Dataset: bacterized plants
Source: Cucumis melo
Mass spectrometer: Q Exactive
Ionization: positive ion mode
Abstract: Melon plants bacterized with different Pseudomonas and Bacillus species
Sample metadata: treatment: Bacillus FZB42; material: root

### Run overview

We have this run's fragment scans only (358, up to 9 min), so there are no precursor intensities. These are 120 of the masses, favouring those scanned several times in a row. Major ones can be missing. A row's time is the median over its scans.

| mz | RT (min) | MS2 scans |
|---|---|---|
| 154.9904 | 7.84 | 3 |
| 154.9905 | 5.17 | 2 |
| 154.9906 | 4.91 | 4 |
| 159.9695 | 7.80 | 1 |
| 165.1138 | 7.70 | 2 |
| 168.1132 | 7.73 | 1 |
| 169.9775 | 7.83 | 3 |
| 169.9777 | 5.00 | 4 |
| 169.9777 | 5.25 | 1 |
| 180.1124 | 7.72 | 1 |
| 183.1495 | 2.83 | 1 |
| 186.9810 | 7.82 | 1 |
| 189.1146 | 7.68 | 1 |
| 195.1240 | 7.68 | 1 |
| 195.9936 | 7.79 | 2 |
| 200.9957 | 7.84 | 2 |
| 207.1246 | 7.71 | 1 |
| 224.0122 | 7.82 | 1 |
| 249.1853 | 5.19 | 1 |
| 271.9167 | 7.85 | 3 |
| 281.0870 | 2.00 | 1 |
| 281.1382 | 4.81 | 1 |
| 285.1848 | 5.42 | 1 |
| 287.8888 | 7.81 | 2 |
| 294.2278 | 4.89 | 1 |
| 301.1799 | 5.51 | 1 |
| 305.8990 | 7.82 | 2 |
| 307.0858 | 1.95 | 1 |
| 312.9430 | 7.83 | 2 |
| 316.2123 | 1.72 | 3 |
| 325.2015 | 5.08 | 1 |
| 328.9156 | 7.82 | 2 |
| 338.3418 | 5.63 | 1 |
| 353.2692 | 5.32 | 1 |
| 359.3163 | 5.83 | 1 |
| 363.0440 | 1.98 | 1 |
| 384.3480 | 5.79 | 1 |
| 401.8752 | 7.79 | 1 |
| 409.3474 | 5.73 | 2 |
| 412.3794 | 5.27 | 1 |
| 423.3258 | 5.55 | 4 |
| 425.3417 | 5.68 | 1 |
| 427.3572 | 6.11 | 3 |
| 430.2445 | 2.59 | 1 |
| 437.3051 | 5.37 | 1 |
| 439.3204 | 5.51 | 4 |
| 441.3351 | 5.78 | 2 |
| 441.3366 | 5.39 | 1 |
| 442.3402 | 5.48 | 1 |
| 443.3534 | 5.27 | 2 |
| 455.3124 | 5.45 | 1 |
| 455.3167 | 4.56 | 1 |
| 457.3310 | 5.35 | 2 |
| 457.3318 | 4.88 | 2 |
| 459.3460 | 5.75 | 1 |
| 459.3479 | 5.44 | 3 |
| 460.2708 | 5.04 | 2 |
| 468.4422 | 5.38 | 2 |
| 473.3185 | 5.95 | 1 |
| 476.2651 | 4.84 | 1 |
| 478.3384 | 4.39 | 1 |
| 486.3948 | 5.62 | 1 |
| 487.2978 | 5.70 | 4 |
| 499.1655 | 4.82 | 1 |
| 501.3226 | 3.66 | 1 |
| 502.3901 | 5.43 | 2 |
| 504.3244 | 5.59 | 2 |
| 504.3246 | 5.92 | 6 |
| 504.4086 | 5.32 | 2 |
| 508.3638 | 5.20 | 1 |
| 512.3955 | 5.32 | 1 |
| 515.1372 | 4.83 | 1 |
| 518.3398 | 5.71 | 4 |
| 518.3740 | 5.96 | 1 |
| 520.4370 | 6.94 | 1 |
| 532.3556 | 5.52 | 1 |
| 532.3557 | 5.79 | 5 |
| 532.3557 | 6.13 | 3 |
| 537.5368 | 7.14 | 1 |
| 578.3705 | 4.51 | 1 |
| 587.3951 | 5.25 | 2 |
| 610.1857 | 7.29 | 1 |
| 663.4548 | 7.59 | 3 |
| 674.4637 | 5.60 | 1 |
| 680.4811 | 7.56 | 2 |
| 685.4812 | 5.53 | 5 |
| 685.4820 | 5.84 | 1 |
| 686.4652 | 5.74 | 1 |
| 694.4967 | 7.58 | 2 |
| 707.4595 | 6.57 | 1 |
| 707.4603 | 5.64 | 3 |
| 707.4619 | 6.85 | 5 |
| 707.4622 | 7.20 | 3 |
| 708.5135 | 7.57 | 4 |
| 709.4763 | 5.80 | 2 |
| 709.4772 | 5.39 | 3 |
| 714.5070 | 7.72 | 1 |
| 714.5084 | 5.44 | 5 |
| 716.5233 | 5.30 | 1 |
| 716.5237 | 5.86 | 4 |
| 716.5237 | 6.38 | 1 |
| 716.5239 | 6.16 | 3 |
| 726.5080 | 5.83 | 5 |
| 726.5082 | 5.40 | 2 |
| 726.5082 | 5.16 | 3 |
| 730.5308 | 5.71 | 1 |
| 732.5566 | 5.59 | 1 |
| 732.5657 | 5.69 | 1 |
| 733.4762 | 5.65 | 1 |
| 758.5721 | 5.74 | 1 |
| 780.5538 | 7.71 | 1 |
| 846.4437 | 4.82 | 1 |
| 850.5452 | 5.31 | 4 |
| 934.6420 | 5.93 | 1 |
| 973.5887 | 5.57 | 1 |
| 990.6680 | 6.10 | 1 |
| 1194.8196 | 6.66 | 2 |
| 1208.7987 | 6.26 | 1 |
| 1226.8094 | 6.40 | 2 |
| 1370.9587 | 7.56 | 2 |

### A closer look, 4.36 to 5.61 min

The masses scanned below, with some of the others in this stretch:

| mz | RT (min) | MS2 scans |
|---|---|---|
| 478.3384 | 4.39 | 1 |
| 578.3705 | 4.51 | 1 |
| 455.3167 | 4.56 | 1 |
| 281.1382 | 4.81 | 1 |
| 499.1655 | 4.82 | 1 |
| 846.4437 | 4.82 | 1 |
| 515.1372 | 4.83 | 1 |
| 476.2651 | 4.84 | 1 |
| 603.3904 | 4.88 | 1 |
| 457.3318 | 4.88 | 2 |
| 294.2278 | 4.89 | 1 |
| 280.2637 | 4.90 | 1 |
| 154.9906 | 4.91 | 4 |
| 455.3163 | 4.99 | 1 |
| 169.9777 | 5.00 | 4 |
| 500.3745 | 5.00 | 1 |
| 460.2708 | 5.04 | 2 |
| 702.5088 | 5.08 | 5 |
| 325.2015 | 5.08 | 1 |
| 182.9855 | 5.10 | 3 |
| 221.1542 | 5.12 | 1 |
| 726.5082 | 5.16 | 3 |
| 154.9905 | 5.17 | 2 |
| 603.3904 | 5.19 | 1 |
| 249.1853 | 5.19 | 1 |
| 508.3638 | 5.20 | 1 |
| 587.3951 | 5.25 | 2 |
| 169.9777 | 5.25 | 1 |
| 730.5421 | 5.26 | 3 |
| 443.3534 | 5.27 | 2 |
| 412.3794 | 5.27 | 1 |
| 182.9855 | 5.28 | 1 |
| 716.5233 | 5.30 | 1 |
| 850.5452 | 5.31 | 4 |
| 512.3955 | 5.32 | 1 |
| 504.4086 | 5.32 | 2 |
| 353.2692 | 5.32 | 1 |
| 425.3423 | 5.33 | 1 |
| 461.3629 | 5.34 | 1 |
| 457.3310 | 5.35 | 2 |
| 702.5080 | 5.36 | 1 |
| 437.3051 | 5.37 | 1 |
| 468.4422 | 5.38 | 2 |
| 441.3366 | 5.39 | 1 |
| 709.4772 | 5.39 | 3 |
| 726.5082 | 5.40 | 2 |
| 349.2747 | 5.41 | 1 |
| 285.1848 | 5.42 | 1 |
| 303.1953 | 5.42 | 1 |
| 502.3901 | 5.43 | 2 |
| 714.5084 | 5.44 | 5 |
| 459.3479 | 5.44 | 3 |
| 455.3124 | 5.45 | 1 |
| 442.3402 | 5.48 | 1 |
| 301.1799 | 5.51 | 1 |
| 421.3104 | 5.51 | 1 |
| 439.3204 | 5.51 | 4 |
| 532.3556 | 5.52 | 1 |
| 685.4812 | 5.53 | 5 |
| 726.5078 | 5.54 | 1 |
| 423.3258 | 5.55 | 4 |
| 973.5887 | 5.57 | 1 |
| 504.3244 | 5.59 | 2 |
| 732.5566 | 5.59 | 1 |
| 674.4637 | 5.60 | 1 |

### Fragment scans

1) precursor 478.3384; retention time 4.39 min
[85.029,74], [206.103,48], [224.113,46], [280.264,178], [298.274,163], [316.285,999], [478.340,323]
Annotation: Tentatively the lipid HexCer 18:0;O2 (C24H47NO8, [M+H]+).
Peak formulas, by exact mass: 478.340 = C24H48NO8+ (precursor) | 316.285 = C18H38NO3+ | 298.274 = C18H36NO2+ | 280.264 = C18H34NO+ | 224.113 = C8H18NO6+ | 206.103 = C8H16NO5+ | 85.029 = C4H5O2+

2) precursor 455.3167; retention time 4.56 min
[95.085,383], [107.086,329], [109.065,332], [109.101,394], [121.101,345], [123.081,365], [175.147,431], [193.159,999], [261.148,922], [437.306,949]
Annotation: Composition C29H43O4+; not identified further.
Peak formulas, by exact mass: 437.306 = C29H41O3+ | 261.148 = C16H21O3+ | 193.159 = C13H21O+ | 175.147 = C13H19+ | 123.081 = C8H11O+ | 121.101 = C9H13+ | 109.101 = C8H13+ | 109.065 = C7H9O+ | 107.086 = C8H11+ | 95.085 = C7H11+

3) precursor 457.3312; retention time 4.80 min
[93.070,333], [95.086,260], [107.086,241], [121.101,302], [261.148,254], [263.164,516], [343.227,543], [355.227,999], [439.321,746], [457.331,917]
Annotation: Composition C29H45O4+; not identified further.
Peak formulas, by exact mass: 457.331 = C29H45O4+ (precursor) | 439.321 = C29H43O3+ | 355.227 = C23H31O3+ | 343.227 = C22H31O3+ | 263.164 = C16H23O3+ | 261.148 = C16H21O3+ | 121.101 = C9H13+ | 107.086 = C8H11+ | 95.086 = C7H11+ | 93.070 = C7H9+

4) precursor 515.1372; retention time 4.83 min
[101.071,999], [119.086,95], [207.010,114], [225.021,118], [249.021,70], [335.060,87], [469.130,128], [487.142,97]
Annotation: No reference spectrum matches. No confident formula. Neutral losses: CH2O2 to 469.130. Fragments with one fitting formula: 119.086 C9H11+, 101.071 C4H9N2O+.

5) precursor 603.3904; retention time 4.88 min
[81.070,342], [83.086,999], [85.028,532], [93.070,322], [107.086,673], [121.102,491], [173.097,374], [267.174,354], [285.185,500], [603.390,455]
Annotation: C35H55O8+; most likely C35H54O8 as [M+H]+. No structure assigned.
Possible structures for C35H54O8 [M+H]+ (probability): CCC(C=CC(C)C1CCC2C3C(=O)C=C4CC(OC5OC(CO)C(O)C(O)C5O)CCC4(C)C3C(=O)CC12C)C(C)C (in silico), p=0.11 | none of these, p=0.89
Peak formulas, by exact mass: 603.390 = C35H55O8+ (precursor) | 285.185 = C19H25O2+ | 267.174 = C19H23O+ | 173.097 = C12H13O+ | 121.102 = C9H13+ | 107.086 = C8H11+ | 93.070 = C7H9+ | 85.028 = C4H5O2+ | 83.086 = C6H11+ | 81.070 = C6H9+

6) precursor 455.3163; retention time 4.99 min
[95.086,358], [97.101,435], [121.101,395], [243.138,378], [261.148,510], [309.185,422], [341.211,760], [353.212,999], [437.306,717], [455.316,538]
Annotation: Composition C29H43O4+; not identified further.
Peak formulas, by exact mass: 455.316 = C29H43O4+ (precursor) | 437.306 = C29H41O3+ | 353.212 = C23H29O3+ | 341.211 = C22H29O3+ | 309.185 = C21H25O2+ | 261.148 = C16H21O3+ | 243.138 = C16H19O2+ | 121.101 = C9H13+ | 97.101 = C7H13+ | 95.086 = C7H11+

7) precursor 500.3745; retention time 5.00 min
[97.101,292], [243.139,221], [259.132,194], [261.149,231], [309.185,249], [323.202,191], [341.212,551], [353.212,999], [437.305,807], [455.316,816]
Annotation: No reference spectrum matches. No confident formula. Neutral losses: C2H7N to 455.316. Fragments with one fitting formula: 97.101 C7H13+.

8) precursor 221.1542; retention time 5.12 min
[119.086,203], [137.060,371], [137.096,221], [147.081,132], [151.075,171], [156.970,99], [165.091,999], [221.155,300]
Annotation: Composition C14H21O2+; not identified further.
Peak formulas, by exact mass: 221.155 = C14H21O2+ (precursor) | 165.091 = C10H13O2+ | 151.075 = C9H11O2+ | 147.081 = C10H11O+ | 137.096 = C9H13O+ | 137.060 = C8H9O2+ | 119.086 = C9H11+

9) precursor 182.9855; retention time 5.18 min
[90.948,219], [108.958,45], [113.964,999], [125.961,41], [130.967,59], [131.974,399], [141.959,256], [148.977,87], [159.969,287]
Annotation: Probably not a sample metabolite as such: iron adduct ion, FeC5H7N2O2+.

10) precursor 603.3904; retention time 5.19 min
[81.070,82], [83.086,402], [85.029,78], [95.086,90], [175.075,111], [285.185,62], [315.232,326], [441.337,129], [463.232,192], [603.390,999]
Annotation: Best ion formula, uncertain: C35H55O8+.
Peak formulas, by exact mass: 603.390 = C35H55O8+ (precursor) | 463.232 = C25H35O8+ | 441.337 = C29H45O3+ | 315.232 = C21H31O2+ | 285.185 = C19H25O2+ | 175.075 = C11H11O2+ | 95.086 = C7H11+ | 85.029 = C4H5O2+ | 83.086 = C6H11+ | 81.070 = C6H9+

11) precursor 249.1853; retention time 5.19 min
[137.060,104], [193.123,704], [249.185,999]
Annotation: C16H25O2+; most likely C16H24O2 as [M+H]+. No structure assigned.
Possible structures for C16H24O2 [M+H]+ (probability): 3',5'-Bis(tert-butyl)-4'-hydroxyacetophenone, CC(=O)c1cc(C(C)(C)C)c(O)c(C(C)(C)C)c1, p=0.29 | none of these, p=0.71
Peak formulas, by exact mass: 249.185 = C16H25O2+ (precursor) | 193.123 = C12H17O2+ | 137.060 = C8H9O2+

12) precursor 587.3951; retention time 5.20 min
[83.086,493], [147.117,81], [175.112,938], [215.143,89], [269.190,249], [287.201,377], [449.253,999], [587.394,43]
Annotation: Composition C35H55O7+; not identified further.
Peak formulas, by exact mass: 587.394 = C35H55O7+ (precursor) | 449.253 = C25H37O7+ | 287.201 = C19H27O2+ | 269.190 = C19H25O+ | 215.143 = C15H19O+ | 175.112 = C12H15O+ | 147.117 = C11H15+ | 83.086 = C6H11+

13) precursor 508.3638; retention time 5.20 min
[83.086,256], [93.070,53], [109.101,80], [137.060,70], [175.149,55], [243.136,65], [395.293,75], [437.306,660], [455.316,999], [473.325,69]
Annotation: Best ion formula, uncertain: C29H50NO6+.
Peak formulas, by exact mass: 473.325 = C29H45O5+ | 455.316 = C29H43O4+ | 437.306 = C29H41O3+ | 395.293 = C27H39O2+ | 175.149 = C13H19+ | 137.060 = C8H9O2+ | 109.101 = C8H13+ | 93.070 = C7H9+ | 83.086 = C6H11+

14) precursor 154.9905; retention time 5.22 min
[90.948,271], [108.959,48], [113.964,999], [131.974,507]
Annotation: Reads as inorganic or metal-containing ion.

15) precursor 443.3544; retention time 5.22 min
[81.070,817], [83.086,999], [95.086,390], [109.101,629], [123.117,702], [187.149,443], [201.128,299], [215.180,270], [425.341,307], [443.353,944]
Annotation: Composition C29H47O3+; not identified further. Likely class: Steroids and steroid derivatives.
Possible structures for C29H46O3 [M+H]+ (probability): 7-dehydroporiferasterol peroxide, CCC(C=CC(C)C1CCC2C1(C)CCC1C23C=CC2(CC(O)CCC12C)OO3)C(C)C, p=0.10 | none of these, p=0.90
Peak formulas, by exact mass: 443.353 = C29H47O3+ (precursor) | 425.341 = C29H45O2+ | 215.180 = C16H23+ | 201.128 = C14H17O+ | 187.149 = C14H19+ | 123.117 = C9H15+ | 109.101 = C8H13+ | 95.086 = C7H11+ | 83.086 = C6H11+ | 81.070 = C6H9+

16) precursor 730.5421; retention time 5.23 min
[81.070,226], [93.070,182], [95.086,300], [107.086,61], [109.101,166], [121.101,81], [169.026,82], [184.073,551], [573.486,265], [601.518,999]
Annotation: PC 32:2, C40H76NO8P, [M+H]+; phosphatidylcholine by its class-specific fragments.
Peak formulas, by exact mass: 601.518 = C39H69O4+ | 573.486 = C37H65O4+ | 184.073 = C5H15NO4P+ | 169.026 = C4H10O5P+ | 121.101 = C9H13+ | 109.101 = C8H13+ | 107.086 = C8H11+ | 95.086 = C7H11+ | 93.070 = C7H9+ | 81.070 = C6H9+

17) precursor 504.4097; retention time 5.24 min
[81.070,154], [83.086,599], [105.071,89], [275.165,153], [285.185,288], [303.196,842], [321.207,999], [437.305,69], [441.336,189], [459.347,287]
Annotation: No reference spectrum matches. No confident formula. Fragments with one fitting formula: 105.071 C8H9+, 83.086 C6H11+, 81.070 C6H9+.

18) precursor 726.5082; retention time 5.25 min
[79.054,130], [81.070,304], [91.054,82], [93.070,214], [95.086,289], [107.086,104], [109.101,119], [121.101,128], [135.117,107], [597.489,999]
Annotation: [M+NH4]+ of C40H69O8P; a weak lead is CCC=CCC=CCC=CCCCCCCCC(=O)OC(COC(=O)CCCCCCCC=CCC=CCCCCC)COP(=O)(O)OC or something close to it. Likely class: Glycerophospholipids.
Peak formulas, by exact mass: 597.489 = C39H65O4+ | 135.117 = C10H15+ | 121.101 = C9H13+ | 109.101 = C8H13+ | 107.086 = C8H11+ | 95.086 = C7H11+ | 93.070 = C7H9+ | 91.054 = C7H7+ | 81.070 = C6H9+ | 79.054 = C6H7+

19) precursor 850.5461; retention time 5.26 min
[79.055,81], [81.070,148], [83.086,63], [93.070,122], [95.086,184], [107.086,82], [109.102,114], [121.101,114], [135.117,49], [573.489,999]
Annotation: [M+NH4]+ of PI 34:3, C43H77O13P (rule-based lipid annotation). Sum composition; the individual chains are not resolved.
Peak formulas, by exact mass: 573.489 = C37H65O4+ | 135.117 = C10H15+ | 121.101 = C9H13+ | 109.102 = C8H13+ | 107.086 = C8H11+ | 95.086 = C7H11+ | 93.070 = C7H9+ | 83.086 = C6H11+ | 81.070 = C6H9+ | 79.055 = C6H7+

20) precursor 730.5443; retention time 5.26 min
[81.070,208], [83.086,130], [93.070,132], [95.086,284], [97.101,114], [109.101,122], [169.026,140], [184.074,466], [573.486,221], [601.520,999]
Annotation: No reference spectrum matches. Candidate ion formulas, none certain: C40H76NO10+ 0.15. Fragments with one fitting formula: 109.101 C8H13+, 97.101 C7H13+, 95.086 C7H11+, 93.070 C7H9+, 83.086 C6H11+, 81.070 C6H9+.

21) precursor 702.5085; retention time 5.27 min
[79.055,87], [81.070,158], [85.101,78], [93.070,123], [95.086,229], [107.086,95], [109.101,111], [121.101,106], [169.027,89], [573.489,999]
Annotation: Composition C38H73NO8P+; not identified further. Likely class: Glycerophospholipids.
Peak formulas, by exact mass: 573.489 = C37H65O4+ | 169.027 = C4H10O5P+ | 121.101 = C9H13+ | 109.101 = C8H13+ | 107.086 = C8H11+ | 95.086 = C7H11+ | 93.070 = C7H9+ | 85.101 = C6H13+ | 81.070 = C6H9+ | 79.055 = C6H7+

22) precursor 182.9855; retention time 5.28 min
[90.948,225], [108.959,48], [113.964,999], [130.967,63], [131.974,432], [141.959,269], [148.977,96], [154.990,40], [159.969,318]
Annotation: Probably not a sample metabolite as such: iron adduct ion, FeC5H7N2O2+.

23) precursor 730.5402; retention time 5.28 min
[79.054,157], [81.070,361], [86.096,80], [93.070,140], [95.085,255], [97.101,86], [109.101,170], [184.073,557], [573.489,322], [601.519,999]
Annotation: Composition C40H77NO8P+; not identified further. Likely class: Glycerophospholipids.
Peak formulas, by exact mass: 601.519 = C39H69O4+ | 573.489 = C37H65O4+ | 184.073 = C5H15NO4P+ | 109.101 = C8H13+ | 97.101 = C7H13+ | 95.085 = C7H11+ | 93.070 = C7H9+ | 86.096 = C5H12N+ | 81.070 = C6H9+ | 79.054 = C6H7+

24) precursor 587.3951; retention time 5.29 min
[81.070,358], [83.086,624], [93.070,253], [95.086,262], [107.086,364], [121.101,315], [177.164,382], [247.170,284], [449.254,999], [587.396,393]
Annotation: Best ion formula, uncertain: C35H55O7+.
Peak formulas, by exact mass: 587.396 = C35H55O7+ (precursor) | 449.254 = C25H37O7+ | 247.170 = C16H23O2+ | 177.164 = C13H21+ | 121.101 = C9H13+ | 107.086 = C8H11+ | 95.086 = C7H11+ | 93.070 = C7H9+ | 83.086 = C6H11+ | 81.070 = C6H9+

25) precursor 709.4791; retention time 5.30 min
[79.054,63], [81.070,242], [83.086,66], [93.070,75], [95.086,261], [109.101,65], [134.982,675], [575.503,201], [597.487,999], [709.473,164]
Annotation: C38H71NaO8P+; most likely C38H71O8P as [M+Na]+. No structure assigned. Likely class: Glycerophospholipids.
Peak formulas, by exact mass: 709.473 = C38H71NaO8P+ (precursor) | 134.982 = CH5NaO4P+ | 109.101 = C8H13+ | 95.086 = C7H11+ | 93.070 = C7H9+ | 83.086 = C6H11+ | 81.070 = C6H9+ | 79.054 = C6H7+

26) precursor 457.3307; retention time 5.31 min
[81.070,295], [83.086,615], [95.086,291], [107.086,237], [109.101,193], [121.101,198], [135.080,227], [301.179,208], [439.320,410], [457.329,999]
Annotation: Composition C29H45O4+; not identified further.
Peak formulas, by exact mass: 457.329 = C29H45O4+ (precursor) | 439.320 = C29H43O3+ | 301.179 = C19H25O3+ | 135.080 = C9H11O+ | 121.101 = C9H13+ | 109.101 = C8H13+ | 107.086 = C8H11+ | 95.086 = C7H11+ | 83.086 = C6H11+ | 81.070 = C6H9+

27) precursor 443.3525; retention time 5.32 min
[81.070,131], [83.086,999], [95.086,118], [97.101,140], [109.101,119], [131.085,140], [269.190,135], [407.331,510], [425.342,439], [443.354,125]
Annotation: Composition C29H47O3+; not identified further. Likely class: Steroids and steroid derivatives.
Peak formulas, by exact mass: 443.354 = C29H47O3+ (precursor) | 425.342 = C29H45O2+ | 407.331 = C29H43O+ | 269.190 = C19H25O+ | 131.085 = C10H11+ | 109.101 = C8H13+ | 97.101 = C7H13+ | 95.086 = C7H11+ | 83.086 = C6H11+ | 81.070 = C6H9+

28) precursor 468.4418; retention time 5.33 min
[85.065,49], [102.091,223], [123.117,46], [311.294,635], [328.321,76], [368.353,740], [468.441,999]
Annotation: Likely CCCCCCCCCCCCCCCCCC(=O)OCCN1C(C)(C)CC(O)CC1(C)C or a close isomer (C29H57NO3, [M+H]+). Likely class: Fatty Acyls.
Peak formulas, by exact mass: 468.441 = C29H58NO3+ (precursor) | 368.353 = C23H46NO2+ | 328.321 = C20H42NO2+ | 311.294 = C20H39O2+ | 123.117 = C9H15+ | 102.091 = C5H12NO+ | 85.065 = C5H9O+

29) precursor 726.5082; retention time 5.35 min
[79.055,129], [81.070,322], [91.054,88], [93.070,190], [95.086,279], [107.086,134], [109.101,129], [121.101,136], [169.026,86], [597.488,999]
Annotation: [M+NH4]+ of C40H69O8P; a weak lead is CCC=CCC=CCC=CCCCCCCCC(=O)OC(COC(=O)CCCCCCCC=CCC=CCCCCC)COP(=O)(O)OC or something close to it. Likely class: Glycerophospholipids.
Peak formulas, by exact mass: 169.026 = C4H10O5P+ | 121.101 = C9H13+ | 109.101 = C8H13+ | 107.086 = C8H11+ | 95.086 = C7H11+ | 93.070 = C7H9+ | 91.054 = C7H7+ | 81.070 = C6H9+ | 79.055 = C6H7+

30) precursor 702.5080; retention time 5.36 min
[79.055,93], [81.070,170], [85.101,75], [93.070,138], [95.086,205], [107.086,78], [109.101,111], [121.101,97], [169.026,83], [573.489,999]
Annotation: Composition C38H73NO8P+; not identified further. Likely class: Glycerophospholipids.
Peak formulas, by exact mass: 573.489 = C37H65O4+ | 169.026 = C4H10O5P+ | 121.101 = C9H13+ | 109.101 = C8H13+ | 107.086 = C8H11+ | 95.086 = C7H11+ | 93.070 = C7H9+ | 85.101 = C6H13+ | 81.070 = C6H9+ | 79.055 = C6H7+

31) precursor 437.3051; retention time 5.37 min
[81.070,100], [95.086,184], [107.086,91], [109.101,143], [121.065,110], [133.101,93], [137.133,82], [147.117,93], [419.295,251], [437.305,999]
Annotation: Best ion formula, uncertain: C29H41O3+.
Peak formulas, by exact mass: 437.305 = C29H41O3+ (precursor) | 419.295 = C29H39O2+ | 147.117 = C11H15+ | 137.133 = C10H17+ | 133.101 = C10H13+ | 121.065 = C8H9O+ | 109.101 = C8H13+ | 107.086 = C8H11+ | 95.086 = C7H11+ | 81.070 = C6H9+

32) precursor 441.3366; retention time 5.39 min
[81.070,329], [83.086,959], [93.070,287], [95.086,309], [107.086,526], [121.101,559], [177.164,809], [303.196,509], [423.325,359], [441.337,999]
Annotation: Composition C29H45O3+; not identified further.
Peak formulas, by exact mass: 441.337 = C29H45O3+ (precursor) | 423.325 = C29H43O2+ | 303.196 = C19H27O3+ | 177.164 = C13H21+ | 121.101 = C9H13+ | 107.086 = C8H11+ | 95.086 = C7H11+ | 93.070 = C7H9+ | 83.086 = C6H11+ | 81.070 = C6H9+

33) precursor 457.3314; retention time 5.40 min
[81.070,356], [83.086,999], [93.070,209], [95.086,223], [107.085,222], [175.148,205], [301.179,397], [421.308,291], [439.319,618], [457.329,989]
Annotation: Composition C29H45O4+; not identified further.
Peak formulas, by exact mass: 457.329 = C29H45O4+ (precursor) | 439.319 = C29H43O3+ | 301.179 = C19H25O3+ | 175.148 = C13H19+ | 107.085 = C8H11+ | 95.086 = C7H11+ | 93.070 = C7H9+ | 83.086 = C6H11+ | 81.070 = C6H9+

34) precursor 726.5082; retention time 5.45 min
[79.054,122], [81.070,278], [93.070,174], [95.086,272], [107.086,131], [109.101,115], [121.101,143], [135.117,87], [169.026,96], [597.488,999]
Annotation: [M+NH4]+ of C40H69O8P; a weak lead is CCC=CCC=CCC=CCCCCCCCC(=O)OC(COC(=O)CCCCCCCC=CCC=CCCCCC)COP(=O)(O)OC or something close to it. Likely class: Glycerophospholipids.
Peak formulas, by exact mass: 169.026 = C4H10O5P+ | 135.117 = C10H15+ | 121.101 = C9H13+ | 109.101 = C8H13+ | 107.086 = C8H11+ | 95.086 = C7H11+ | 93.070 = C7H9+ | 81.070 = C6H9+ | 79.054 = C6H7+

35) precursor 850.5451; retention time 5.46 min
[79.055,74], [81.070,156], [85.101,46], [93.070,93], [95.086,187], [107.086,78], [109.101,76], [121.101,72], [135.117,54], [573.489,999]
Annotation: [M+NH4]+ of PI 34:3, C43H77O13P (rule-based lipid annotation).
Peak formulas, by exact mass: 573.489 = C37H65O4+ | 135.117 = C10H15+ | 121.101 = C9H13+ | 109.101 = C8H13+ | 107.086 = C8H11+ | 95.086 = C7H11+ | 93.070 = C7H9+ | 85.101 = C6H13+ | 81.070 = C6H9+ | 79.055 = C6H7+

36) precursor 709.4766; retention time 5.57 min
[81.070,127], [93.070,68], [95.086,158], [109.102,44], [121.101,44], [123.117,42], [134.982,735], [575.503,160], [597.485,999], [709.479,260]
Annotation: C38H71NaO8P+; most likely C38H71O8P as [M+Na]+. No structure assigned. Likely class: Glycerophospholipids.
Peak formulas, by exact mass: 709.479 = C38H71NaO8P+ (precursor) | 134.982 = CH5NaO4P+ | 123.117 = C9H15+ | 121.101 = C9H13+ | 109.102 = C8H13+ | 95.086 = C7H11+ | 93.070 = C7H9+ | 81.070 = C6H9+

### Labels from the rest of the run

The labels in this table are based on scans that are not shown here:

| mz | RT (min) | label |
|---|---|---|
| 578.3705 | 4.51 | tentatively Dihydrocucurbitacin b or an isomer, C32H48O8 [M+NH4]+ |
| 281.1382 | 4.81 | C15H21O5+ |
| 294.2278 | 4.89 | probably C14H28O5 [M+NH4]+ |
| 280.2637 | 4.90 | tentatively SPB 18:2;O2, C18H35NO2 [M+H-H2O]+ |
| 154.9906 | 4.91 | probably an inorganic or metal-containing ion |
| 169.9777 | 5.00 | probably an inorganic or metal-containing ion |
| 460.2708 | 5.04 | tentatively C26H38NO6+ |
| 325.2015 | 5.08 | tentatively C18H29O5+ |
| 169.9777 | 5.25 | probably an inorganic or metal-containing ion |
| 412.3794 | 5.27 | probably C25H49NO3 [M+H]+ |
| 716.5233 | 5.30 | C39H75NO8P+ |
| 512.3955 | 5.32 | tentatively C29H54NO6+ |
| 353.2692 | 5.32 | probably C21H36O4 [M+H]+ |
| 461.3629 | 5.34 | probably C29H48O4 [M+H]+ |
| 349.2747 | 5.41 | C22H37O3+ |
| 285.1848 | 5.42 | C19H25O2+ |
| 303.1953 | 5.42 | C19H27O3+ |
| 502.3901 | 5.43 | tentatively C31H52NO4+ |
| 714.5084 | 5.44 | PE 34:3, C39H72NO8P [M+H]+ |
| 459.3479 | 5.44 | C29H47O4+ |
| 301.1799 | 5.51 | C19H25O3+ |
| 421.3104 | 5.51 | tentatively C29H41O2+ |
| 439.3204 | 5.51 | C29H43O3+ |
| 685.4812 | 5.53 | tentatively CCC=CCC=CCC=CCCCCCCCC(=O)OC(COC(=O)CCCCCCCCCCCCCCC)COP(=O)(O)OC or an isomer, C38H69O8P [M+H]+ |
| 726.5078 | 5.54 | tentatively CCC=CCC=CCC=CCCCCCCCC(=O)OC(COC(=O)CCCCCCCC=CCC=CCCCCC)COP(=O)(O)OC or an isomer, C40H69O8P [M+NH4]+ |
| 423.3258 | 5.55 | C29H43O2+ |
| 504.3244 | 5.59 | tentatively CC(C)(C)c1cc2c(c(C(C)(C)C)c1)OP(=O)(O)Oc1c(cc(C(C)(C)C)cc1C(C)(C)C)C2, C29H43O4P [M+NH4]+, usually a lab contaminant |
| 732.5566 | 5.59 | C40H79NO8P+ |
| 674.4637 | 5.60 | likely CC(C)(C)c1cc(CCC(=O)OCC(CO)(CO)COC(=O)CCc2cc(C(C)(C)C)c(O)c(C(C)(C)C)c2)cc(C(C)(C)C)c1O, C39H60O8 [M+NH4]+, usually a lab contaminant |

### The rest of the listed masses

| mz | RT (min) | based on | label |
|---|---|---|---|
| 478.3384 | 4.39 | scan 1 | tentatively HexCer 18:0;O2, C24H47NO8 [M+H]+ |
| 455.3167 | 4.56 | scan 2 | C29H43O4+ |
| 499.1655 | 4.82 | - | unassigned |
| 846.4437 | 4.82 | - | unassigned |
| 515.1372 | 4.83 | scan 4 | unassigned |
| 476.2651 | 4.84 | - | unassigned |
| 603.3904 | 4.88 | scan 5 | probably C35H54O8 [M+H]+ |
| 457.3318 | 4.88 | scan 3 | C29H45O4+ |
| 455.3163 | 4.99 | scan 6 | C29H43O4+ |
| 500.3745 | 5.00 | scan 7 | unassigned |
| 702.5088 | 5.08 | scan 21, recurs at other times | C38H73NO8P+ (perhaps background, or a peak's tail) |
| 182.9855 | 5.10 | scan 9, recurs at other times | probably an iron adduct ion (perhaps background, or a peak's tail) |
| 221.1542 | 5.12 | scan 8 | C14H21O2+ |
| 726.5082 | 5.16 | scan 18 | tentatively CCC=CCC=CCC=CCCCCCCCC(=O)OC(COC(=O)CCCCCCCC=CCC=CCCCCC)COP(=O)(O)OC or an isomer, C40H69O8P [M+NH4]+ |
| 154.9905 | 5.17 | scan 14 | probably an inorganic or metal-containing ion |
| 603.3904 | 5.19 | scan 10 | tentatively C35H55O8+ |
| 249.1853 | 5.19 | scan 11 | probably C16H24O2 [M+H]+ |
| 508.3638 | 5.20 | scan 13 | tentatively C29H50NO6+ |
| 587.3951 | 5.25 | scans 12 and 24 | C35H55O7+ |
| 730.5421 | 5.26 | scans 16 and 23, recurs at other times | PC 32:2, C40H76NO8P [M+H]+ (perhaps background, or a peak's tail) |
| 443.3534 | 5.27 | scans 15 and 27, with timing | probably [M+H-H2O]+ of the molecule that gives 461.3629 (C29H48O4) |
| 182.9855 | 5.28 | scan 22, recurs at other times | probably an iron adduct ion (perhaps background, or a peak's tail) |
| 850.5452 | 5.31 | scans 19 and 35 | PI 34:3, C43H77O13P [M+NH4]+ |
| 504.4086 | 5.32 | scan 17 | unassigned |
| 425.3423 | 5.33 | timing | probably [M+H-2H2O]+ of the molecule that gives 461.3629 (C29H48O4) |
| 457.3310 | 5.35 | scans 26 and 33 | C29H45O4+ |
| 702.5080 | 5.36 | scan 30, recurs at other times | C38H73NO8P+ (perhaps background, or a peak's tail) |
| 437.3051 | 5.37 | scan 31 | tentatively C29H41O3+ |
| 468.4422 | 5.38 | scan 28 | likely CCCCCCCCCCCCCCCCCC(=O)OCCN1C(C)(C)CC(O)CC1(C)C or an isomer, C29H57NO3 [M+H]+, usually a lab contaminant |
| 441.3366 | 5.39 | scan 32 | C29H45O3+ |
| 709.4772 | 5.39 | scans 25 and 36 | probably C38H71O8P [M+Na]+ |
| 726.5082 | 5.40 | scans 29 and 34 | tentatively CCC=CCC=CCC=CCCCCCCCC(=O)OC(COC(=O)CCCCCCCC=CCC=CCCCCC)COP(=O)(O)OC or an isomer, C40H69O8P [M+NH4]+ |
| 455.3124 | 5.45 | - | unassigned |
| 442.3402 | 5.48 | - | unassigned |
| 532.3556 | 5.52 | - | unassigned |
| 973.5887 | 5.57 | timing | probably [2M+H]+ of the molecule that gives 504.3244 (C29H43O4P), usually a lab contaminant |

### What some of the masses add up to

- At 5.34 min, 3 masses probably come from one molecule, C29H48O4: 461.3629 [M+H]+, 443.3534 [M+H-H2O]+ and 425.3423 [M+H-2H2O]+.
- At 5.59 min, 2 masses probably come from one molecule, tentatively CC(C)(C)c1cc2c(c(C(C)(C)C)c1)OP(=O)(O)Oc1c(cc(C(C)(C)C)cc1C(C)(C)C)C2 (C29H43O4P), usually a lab contaminant: 504.3244 [M+NH4]+ and 973.5887 [2M+H]+.